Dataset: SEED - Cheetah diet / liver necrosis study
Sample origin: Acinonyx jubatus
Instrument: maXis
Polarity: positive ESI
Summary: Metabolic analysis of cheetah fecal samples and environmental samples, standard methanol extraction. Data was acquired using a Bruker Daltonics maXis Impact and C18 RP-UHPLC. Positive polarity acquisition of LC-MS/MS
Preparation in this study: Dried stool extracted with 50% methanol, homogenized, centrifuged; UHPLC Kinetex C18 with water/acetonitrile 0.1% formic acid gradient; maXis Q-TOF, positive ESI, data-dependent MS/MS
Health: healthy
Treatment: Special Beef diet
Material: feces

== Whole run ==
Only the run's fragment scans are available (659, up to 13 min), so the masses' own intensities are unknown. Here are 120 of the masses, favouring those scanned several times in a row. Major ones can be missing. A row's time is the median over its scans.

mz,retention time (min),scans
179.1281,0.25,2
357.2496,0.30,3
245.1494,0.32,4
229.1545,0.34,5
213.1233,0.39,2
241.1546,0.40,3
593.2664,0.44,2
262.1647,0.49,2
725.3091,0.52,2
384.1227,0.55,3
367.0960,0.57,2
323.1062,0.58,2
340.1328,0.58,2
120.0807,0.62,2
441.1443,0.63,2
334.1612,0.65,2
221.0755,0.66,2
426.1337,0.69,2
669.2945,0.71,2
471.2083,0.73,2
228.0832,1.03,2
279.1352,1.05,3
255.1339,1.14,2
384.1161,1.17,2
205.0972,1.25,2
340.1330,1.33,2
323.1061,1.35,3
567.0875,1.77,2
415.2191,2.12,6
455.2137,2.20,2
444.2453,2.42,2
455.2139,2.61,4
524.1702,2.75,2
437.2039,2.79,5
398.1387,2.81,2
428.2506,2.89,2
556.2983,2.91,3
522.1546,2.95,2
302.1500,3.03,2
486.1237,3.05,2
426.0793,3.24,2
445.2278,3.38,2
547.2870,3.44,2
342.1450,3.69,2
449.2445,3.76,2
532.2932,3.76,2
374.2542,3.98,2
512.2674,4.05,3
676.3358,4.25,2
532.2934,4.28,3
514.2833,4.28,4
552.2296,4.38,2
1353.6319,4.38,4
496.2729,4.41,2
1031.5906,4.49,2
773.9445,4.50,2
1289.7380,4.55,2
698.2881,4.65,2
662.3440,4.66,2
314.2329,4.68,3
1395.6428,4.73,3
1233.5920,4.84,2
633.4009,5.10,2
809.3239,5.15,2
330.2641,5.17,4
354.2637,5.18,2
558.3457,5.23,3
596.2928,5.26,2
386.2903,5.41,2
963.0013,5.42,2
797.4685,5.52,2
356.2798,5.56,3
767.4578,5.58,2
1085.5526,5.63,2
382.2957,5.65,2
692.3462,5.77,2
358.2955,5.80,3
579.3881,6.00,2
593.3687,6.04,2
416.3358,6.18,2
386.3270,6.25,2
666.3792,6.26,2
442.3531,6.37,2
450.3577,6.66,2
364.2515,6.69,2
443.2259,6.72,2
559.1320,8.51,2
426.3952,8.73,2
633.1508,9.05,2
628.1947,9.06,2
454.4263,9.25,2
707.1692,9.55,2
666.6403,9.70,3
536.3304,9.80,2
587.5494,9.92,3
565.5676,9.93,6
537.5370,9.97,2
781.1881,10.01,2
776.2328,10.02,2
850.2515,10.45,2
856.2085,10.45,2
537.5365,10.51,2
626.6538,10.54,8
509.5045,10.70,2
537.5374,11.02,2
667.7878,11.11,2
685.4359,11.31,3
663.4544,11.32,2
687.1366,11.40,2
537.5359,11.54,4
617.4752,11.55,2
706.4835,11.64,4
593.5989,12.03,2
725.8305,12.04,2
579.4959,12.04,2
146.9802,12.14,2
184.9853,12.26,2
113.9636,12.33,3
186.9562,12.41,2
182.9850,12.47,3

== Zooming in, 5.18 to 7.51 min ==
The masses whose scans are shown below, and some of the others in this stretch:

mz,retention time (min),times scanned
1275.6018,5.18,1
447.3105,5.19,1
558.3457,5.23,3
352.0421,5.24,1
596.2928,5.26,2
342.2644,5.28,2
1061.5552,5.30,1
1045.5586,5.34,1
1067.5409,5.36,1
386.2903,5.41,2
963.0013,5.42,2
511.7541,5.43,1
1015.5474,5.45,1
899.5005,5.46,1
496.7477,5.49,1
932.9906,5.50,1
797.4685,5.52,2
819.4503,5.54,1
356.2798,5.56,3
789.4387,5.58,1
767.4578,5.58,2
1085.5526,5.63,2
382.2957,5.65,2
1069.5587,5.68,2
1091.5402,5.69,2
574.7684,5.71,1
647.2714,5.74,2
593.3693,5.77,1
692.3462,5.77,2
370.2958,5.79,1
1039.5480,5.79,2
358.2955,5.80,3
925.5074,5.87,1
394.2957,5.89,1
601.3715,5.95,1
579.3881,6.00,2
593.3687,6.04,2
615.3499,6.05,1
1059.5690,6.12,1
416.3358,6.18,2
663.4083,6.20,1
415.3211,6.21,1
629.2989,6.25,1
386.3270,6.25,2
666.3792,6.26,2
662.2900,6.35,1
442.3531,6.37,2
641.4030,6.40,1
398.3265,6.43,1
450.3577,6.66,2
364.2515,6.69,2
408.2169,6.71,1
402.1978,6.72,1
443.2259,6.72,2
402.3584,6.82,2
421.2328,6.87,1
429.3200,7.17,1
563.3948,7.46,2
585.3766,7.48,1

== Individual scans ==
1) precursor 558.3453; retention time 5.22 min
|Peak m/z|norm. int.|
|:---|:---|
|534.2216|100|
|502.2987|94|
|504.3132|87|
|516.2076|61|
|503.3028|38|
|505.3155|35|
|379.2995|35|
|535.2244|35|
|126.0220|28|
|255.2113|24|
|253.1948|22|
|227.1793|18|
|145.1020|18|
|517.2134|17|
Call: Assigned product ions: 504.3132 C29H46NO4S+, 379.2995 C27H39O+, 255.2113 C19H27+, 253.1948 C19H25+, 227.1793 C17H23+, 126.0220 C2H8NO3S+. Likely formula C29H51NO7S ([M+H]+, ion C29H52NO7S+).

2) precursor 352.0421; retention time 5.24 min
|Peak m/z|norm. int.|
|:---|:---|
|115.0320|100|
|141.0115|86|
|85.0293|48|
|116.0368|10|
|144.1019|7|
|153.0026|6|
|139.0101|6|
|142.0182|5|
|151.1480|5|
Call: [M+H]+ of C14H13N3O4S2, probably Meloxicam, Cc1cnc(NC(=O)C2=C(O)c3ccccc3S(=O)(=O)N2C)s1. Likely class: Benzothiazines.
Candidates for C14H13N3O4S2 [M+H]+, with the chance of each: Meloxicam, Cc1cnc(NC(=O)C2=C(O)c3ccccc3S(=O)(=O)N2C)s1: 83%; CN1C(C(=O)N=c2sccn2C)=C(O)c2ccccc2S1(=O)=O (in silico): 3%; other: 14%

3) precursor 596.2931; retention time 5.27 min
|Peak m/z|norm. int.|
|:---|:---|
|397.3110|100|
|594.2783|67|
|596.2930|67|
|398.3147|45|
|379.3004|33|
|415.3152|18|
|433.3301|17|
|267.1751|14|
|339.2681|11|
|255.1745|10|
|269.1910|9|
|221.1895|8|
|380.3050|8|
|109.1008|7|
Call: Ion formula probably C26H46NO14+. A better scan would help confirm this.

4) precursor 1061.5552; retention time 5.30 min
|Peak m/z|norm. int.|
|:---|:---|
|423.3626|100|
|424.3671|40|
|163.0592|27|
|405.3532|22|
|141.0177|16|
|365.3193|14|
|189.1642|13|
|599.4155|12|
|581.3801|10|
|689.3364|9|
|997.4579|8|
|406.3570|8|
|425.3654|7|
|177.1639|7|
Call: Fragments: 423.3626 C30H47O+, 405.3532 C30H45+, 365.3193 C27H41+, 189.1642 C14H21+, 163.0592 C6H11O5+, 141.0177 C6H5O4+. Likely formula C52H84O22 ([M+H]+, ion C52H85O22+).

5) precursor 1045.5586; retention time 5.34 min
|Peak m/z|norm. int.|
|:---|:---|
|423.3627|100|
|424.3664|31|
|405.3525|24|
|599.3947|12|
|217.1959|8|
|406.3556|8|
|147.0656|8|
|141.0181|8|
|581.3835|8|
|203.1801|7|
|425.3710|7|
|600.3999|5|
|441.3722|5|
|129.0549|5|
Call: Likely formula C52H84O21 ([M+H]+, ion C52H85O21+).
Candidates for C52H84O21 [M+H]+, with the chance of each: CC1OC(OC2C(OC3C(OC4CCC5(C)C(CCC6(C)C5CC=C5C7CC(C)(C)CC(OC8OCC(O)C(O)C8O)C7(C)CCC56C)C4(C)CO)OC(C(=O)O)C(O)C3O)OCC(O)C2O)C(O)C(O)C1O: 18%; other: 82%

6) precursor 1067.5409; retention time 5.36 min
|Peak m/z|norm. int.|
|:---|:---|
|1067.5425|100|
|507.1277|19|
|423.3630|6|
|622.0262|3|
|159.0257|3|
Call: Comes out with scan 5, and together they fit one molecule, C52H84O21, as [M+H]+ there and [M+Na]+ here. Going by this scan only: Ion formula probably C54H83O21+. This ion alone may not settle the call.

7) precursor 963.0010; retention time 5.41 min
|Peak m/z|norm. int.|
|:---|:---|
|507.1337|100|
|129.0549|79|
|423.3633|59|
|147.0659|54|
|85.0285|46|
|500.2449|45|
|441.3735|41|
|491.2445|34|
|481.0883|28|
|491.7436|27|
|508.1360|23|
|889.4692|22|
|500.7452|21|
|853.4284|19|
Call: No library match. Formula: undetermined. Small ions: 129.0549 C6H9O3+, 85.0285 C4H5O2+.

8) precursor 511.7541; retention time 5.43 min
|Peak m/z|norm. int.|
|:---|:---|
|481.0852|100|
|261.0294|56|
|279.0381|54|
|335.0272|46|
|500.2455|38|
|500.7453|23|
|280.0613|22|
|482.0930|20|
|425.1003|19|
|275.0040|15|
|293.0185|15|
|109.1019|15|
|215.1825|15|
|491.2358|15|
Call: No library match. Formula: undetermined.

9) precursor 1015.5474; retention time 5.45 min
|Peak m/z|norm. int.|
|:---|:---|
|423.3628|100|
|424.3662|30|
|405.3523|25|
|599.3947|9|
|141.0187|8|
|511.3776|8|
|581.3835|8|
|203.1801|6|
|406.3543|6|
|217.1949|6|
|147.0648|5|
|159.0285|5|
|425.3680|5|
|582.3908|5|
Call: Likely formula C51H82O20 ([M+H]+, ion C51H83O20+).

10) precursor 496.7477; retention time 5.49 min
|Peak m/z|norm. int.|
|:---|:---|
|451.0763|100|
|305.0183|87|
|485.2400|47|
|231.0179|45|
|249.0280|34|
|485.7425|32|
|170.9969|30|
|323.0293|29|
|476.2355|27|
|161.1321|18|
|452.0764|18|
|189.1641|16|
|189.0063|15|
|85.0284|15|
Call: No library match. Formula: undetermined. Small ions: 161.1321 C12H17+, 85.0284 C4H5O2+.

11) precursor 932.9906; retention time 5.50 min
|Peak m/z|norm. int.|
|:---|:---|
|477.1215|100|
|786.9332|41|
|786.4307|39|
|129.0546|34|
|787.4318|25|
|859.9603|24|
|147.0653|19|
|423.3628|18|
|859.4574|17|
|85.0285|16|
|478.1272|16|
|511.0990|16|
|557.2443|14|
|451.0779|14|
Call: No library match. Formula: undetermined. Losses from the precursor: C6H10O4 to 786.9332. Small ions: 129.0546 C6H9O3+, 85.0285 C4H5O2+.

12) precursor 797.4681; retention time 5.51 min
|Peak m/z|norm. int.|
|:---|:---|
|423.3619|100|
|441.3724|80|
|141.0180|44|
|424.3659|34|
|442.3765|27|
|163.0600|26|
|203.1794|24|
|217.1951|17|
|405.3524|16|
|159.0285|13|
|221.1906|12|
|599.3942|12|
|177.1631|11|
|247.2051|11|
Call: Assigned product ions: 441.3724 C30H49O2+, 423.3619 C30H47O+, 141.0180 C6H5O4+. Tentatively Soyasaponin III, CC1(C)CC(O)C2(C)CCC3(C)C(=CCC4C5(C)CCC(OC6OC(C(=O)O)C(O)C(O)C6OC6OC(CO)C(O)C(O)C6O)C(C)(CO)C5CCC43C)C2C1 or a related isomer (C42H68O14, [M+H]+). Likely class: Prenol lipids.

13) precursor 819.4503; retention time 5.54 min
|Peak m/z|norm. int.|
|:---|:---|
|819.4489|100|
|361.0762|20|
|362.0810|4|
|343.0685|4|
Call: Appears at about the same time as scan 12, and together they fit one molecule, C42H68O14, as [M+H]+ there and [M+Na]+ here. Tentatively Soyasaponin III, CC1(C)CC(O)C2(C)CCC3(C)C(=CCC4C5(C)CCC(OC6OC(C(=O)O)C(O)C(O)C6OC6OC(CO)C(O)C(O)C6O)C(C)(CO)C5CCC43C)C2C1 or a related isomer (C42H68O14, [M+Na]+). Likely class: Prenol lipids.

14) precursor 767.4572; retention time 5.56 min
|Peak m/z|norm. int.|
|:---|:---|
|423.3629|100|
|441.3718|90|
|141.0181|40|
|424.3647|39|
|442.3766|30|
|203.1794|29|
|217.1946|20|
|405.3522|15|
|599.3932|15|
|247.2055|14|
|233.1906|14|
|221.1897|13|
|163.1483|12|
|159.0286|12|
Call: Likely Soyasaponin IV, CC1(C)CC(O)C2(C)CCC3(C)C(=CCC4C5(C)CCC(OC6OC(C(=O)O)C(O)C(O)C6OC6OCC(O)C(O)C6O)C(C)(CO)C5CCC43C)C2C1 or a close isomer (C41H66O13, [M+H]+).
Candidates for C41H66O13 [M+H]+, with the chance of each: Soyasaponin IV, CC1(C)CC(O)C2(C)CCC3(C)C(=CCC4C5(C)CCC(OC6OC(C(=O)O)C(O)C(O)C6OC6OCC(O)C(O)C6O)C(C)(CO)C5CCC43C)C2C1: 31%; CC1(C)CC(O)C2(C)CCC3(C)C(=CCC4C5(C)CCC(OC6OC(C(=O)O)C(O)C(O)C6OC6OC(CO)C(O)C6O)C(C)(CO)C5CCC43C)C2C1: 5%; other: 64%

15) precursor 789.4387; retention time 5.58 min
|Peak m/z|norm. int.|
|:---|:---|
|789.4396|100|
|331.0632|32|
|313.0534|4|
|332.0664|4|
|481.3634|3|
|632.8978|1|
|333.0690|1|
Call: Comes out with scan 14, and together they fit one molecule, C41H66O13, as [M+H]+ there and [M+Na]+ here. Likely Soyasaponin IV, CC1(C)CC(O)C2(C)CCC3(C)C(=CCC4C5(C)CCC(OC6OC(C(=O)O)C(O)C(O)C6OC6OCC(O)C(O)C6O)C(C)(CO)C5CCC43C)C2C1 or a close isomer (C41H66O13, [M+Na]+).
Candidates for C41H66O13 [M+Na]+, with the chance of each: Soyasaponin IV, CC1(C)CC(O)C2(C)CCC3(C)C(=CCC4C5(C)CCC(OC6OC(C(=O)O)C(O)C(O)C6OC6OCC(O)C(O)C6O)C(C)(CO)C5CCC43C)C2C1: 23%; other: 77%

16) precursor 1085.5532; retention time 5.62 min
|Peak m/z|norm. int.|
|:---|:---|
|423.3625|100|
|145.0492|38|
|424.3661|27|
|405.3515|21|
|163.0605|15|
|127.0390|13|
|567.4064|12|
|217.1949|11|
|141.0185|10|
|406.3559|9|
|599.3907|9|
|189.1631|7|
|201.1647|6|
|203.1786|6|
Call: Fragments: 423.3625 C30H47O+, 405.3515 C30H45+, 163.0605 C6H11O5+, 145.0492 C6H9O4+. Tentatively CC1=C(O)C(=O)CC(OC2CC(C)(C)CC3C4=CCC5C6(C)CCC(OC7OC(C(=O)O)C(O)C(O)C7OC7OC(CO)C(O)C(O)C7OC7OC(CO)C(O)C(O)C7O)C(C)(CO)C6CCC5(C)C4(C)CCC23C)O1 or a related isomer (C54H84O22, [M+H]+). Likely class: Prenol lipids.

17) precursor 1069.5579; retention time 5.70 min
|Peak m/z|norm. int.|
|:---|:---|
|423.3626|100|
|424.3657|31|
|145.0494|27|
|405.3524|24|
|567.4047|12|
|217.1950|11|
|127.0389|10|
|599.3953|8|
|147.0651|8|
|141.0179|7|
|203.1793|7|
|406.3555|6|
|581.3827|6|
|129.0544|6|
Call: Peaks explained: 423.3626 C30H47O+, 405.3524 C30H45+, 217.1950 C16H25+, 145.0494 C6H9O4+. Likely Soyasaponin bg, CC1=C(O)C(=O)CC(OC2CC(C)(C)CC3C4=CCC5C6(C)CCC(OC7OC(C(=O)O)C(O)C(O)C7OC7OC(CO)C(O)C(O)C7OC7OC(C)C(O)C(O)C7O)C(C)(CO)C6CCC5(C)C4(C)CCC23C)O1 or a close isomer (C54H84O21, [M+H]+).

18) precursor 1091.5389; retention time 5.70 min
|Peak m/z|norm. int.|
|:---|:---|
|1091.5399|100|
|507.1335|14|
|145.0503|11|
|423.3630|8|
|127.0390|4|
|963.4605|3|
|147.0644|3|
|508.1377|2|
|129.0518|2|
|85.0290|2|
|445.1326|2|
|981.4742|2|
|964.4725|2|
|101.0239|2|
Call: Comes out with scan 17, and together they fit one molecule, C54H84O21, as [M+H]+ there and [M+Na]+ here. Fragments: 423.3630 C30H47O+, 145.0503 C6H9O4+. Likely Soyasaponin bg, CC1=C(O)C(=O)CC(OC2CC(C)(C)CC3C4=CCC5C6(C)CCC(OC7OC(C(=O)O)C(O)C(O)C7OC7OC(CO)C(O)C(O)C7OC7OC(C)C(O)C(O)C7O)C(C)(CO)C6CCC5(C)C4(C)CCC23C)O1 or a close isomer (C54H84O21, [M+Na]+). Likely class: Prenol lipids.

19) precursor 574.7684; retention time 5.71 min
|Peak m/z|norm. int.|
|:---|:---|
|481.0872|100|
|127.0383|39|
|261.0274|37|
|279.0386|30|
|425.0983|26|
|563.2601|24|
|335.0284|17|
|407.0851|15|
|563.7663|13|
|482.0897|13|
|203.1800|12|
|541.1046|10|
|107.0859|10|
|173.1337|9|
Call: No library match. Formula: undetermined. Small ions: 107.0859 C8H11+.

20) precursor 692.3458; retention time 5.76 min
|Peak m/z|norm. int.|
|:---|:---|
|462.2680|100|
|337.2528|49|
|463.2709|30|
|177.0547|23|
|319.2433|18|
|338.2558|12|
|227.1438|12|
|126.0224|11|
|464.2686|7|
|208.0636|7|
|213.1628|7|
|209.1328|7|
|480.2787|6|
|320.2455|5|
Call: Fragment formulas: 464.2686 C22H42NO7S+, 337.2528 C24H33O+, 227.1438 C16H19O+, 208.0636 C7H14NO4S+, 177.0547 C10H9O3+, 126.0224 C2H8NO3S+. Likely formula C36H53NO10S ([M+H]+, ion C36H54NO10S+). Likely class: Steroids and steroid derivatives.
Candidates for C36H53NO10S [M+H]+, with the chance of each: COc1cc(C=CC(=O)OC2CCC3(C)C(C2)CC(O)C2C3CC(O)C3(C)C(C(C)CCC(=O)NCCS(=O)(=O)O)CCC23)ccc1O (in silico): 17%; other: 83%

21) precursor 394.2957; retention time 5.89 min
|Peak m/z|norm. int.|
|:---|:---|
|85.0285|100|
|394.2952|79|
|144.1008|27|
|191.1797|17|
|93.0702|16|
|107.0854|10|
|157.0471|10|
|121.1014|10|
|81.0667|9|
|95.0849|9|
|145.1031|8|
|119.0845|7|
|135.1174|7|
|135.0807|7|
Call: The ion is C23H40NO4+. Likely class: Fatty Acyls.

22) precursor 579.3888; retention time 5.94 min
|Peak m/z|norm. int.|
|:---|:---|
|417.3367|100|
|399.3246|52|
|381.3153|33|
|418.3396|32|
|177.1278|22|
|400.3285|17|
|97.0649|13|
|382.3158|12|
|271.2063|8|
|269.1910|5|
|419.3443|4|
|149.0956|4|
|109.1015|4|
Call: Likely formula C33H54O8 ([M+H]+, ion C33H55O8+). Likely class: Steroids and steroid derivatives.

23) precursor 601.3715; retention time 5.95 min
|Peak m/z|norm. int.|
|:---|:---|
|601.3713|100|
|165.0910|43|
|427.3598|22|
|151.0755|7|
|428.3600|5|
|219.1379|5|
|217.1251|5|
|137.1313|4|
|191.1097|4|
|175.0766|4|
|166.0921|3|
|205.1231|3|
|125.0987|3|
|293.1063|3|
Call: Appears at about the same time as scan 22, and together they fit one molecule, C33H54O8, as [M+H]+ there and [M+Na]+ here. The ion is then C33H54NaO8+.

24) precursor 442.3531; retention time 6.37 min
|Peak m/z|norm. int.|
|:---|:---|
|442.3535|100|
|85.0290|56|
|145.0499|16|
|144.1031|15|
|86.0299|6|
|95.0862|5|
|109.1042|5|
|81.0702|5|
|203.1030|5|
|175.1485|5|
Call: Lipid: CAR 18:1;O (C25H47NO5, [M+H]+).

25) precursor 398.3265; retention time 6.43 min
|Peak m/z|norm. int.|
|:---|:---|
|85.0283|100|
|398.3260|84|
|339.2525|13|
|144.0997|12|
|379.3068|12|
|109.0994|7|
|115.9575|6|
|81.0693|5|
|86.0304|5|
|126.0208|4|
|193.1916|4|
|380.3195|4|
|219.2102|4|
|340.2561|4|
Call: Fragments: 339.2525 C20H35O4+, 219.2102 C16H27+, 85.0283 C4H5O2+, 81.0693 C6H9+. Likely formula C23H44NO4 ([M]+, ion C23H44NO4+). Likely class: Fatty Acyls.

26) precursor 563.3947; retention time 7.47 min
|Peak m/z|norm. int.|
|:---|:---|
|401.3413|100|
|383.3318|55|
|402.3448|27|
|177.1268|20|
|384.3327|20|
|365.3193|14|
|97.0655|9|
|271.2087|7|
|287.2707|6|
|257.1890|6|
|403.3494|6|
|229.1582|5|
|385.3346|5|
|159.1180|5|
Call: Likely formula C33H54O7 ([M+H]+, ion C33H55O7+). Likely class: Steroids and steroid derivatives.

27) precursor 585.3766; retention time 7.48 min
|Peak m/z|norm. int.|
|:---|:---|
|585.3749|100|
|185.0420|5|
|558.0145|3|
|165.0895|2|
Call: Elutes with scan 26, and together they fit one molecule, C33H54O7, as [M+H]+ there and [M+Na]+ here. That would make the ion C33H54NaO7+.

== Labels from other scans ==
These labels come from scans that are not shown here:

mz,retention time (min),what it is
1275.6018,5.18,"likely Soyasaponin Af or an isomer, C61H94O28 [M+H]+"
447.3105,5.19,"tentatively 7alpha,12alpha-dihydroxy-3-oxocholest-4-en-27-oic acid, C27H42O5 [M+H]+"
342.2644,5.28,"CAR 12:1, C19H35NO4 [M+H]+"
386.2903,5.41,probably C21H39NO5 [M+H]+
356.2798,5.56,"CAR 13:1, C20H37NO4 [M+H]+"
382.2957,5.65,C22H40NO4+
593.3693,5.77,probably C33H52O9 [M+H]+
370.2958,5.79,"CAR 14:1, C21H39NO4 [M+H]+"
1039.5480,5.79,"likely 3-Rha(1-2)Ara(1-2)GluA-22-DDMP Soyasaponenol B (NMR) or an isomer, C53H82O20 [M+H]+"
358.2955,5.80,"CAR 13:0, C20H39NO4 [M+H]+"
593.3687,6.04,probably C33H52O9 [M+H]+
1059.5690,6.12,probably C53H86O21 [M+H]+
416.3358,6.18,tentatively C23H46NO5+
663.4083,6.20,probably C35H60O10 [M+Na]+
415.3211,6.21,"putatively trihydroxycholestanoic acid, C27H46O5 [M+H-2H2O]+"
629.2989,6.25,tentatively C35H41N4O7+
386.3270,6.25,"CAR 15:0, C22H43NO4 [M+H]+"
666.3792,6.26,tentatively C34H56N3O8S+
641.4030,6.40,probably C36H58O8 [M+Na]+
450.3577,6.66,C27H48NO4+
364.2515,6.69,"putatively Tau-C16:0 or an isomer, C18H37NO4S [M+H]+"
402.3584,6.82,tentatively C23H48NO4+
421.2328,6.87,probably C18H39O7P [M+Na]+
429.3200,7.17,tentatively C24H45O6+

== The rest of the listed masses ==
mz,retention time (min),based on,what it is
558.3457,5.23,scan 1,probably C29H51NO7S [M+H]+
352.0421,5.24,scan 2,"likely Meloxicam, C14H13N3O4S2 [M+H]+"
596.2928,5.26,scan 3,tentatively C26H46NO14+
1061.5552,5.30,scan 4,probably C52H84O22 [M+H]+
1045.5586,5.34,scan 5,probably C52H84O21 [M+H]+
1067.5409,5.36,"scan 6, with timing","tentatively C54H83O21+, though it may just be [M+Na]+ of the molecule that gives 1045.5586 (C52H84O21)"
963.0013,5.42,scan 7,unknown
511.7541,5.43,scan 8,unknown
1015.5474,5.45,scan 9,probably C51H82O20 [M+H]+
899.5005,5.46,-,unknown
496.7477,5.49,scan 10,unknown
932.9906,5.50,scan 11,unknown
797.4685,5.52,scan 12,"tentatively Soyasaponin III or an isomer, C42H68O14 [M+H]+"
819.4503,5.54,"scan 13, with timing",probably [M+Na]+ of the molecule that gives 797.4685 (tentatively Soyasaponin III or an isomer)
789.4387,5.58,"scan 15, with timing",probably [M+Na]+ of the molecule that gives 767.4578 (likely Soyasaponin IV or an isomer)
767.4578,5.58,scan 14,"likely Soyasaponin IV or an isomer, C41H66O13 [M+H]+"
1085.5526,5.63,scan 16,"tentatively CC1=C(O)C(=O)CC(OC2CC(C)(C)CC3C4=CCC5C6(C)CCC(OC7OC(C(=O)O)C(O)C(O)C7OC7OC(CO)C(O)C(O)C7OC7OC(CO)C(O)C(O)C7O)C(C)(CO)C6CCC5(C)C4(C)CCC23C)O1 or an isomer, C54H84O22 [M+H]+"
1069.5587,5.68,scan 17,"likely Soyasaponin bg or an isomer, C54H84O21 [M+H]+"
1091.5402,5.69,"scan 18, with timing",probably [M+Na]+ of the molecule that gives 1069.5587 (likely Soyasaponin bg or an isomer)
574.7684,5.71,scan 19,unknown
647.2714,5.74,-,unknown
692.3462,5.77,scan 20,probably C36H53NO10S [M+H]+
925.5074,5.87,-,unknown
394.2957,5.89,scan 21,C23H40NO4+
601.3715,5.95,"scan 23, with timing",probably [M+Na]+ of the molecule that gives 579.3881 (C33H54O8)
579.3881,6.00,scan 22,probably C33H54O8 [M+H]+
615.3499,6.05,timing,probably [M+Na]+ of the molecule that gives 593.3687 (C33H52O9)
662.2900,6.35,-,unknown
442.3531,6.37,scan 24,"CAR 18:1;O, C25H47NO5 [M+H]+"
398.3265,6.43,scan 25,probably C23H44NO4 [M]+
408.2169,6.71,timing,probably [M+2Na-H]+ of the molecule that gives 364.2515 (putatively Tau-C16:0 or an isomer)
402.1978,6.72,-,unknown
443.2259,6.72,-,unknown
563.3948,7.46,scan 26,probably C33H54O7 [M+H]+
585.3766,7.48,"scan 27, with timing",probably [M+Na]+ of the molecule that gives 563.3948 (C33H54O7)

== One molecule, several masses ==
- At 5.52 min, 2 masses probably come from one molecule, tentatively Soyasaponin III or an isomer (C42H68O14): 797.4685 [M+H]+ and 819.4503 [M+Na]+.
- At 5.58 min, 2 masses probably come from one molecule, likely Soyasaponin IV or an isomer (C41H66O13): 767.4578 [M+H]+ and 789.4387 [M+Na]+.
- At 5.68 min, 2 masses probably come from one molecule, likely Soyasaponin bg or an isomer (C54H84O21): 1069.5587 [M+H]+ and 1091.5402 [M+Na]+.
- At 6.00 min, 2 masses probably come from one molecule, C33H54O8: 579.3881 [M+H]+ and 601.3715 [M+Na]+.
- At 6.04 min, 2 masses probably come from one molecule, C33H52O9: 593.3687 [M+H]+ and 615.3499 [M+Na]+.
- At 6.69 min, 2 masses probably come from one molecule, putatively Tau-C16:0 or an isomer (C18H37NO4S): 364.2515 [M+H]+ and 408.2169 [M+2Na-H]+.
- At 7.46 min, 2 masses probably come from one molecule, C33H54O7: 563.3948 [M+H]+ and 585.3766 [M+Na]+.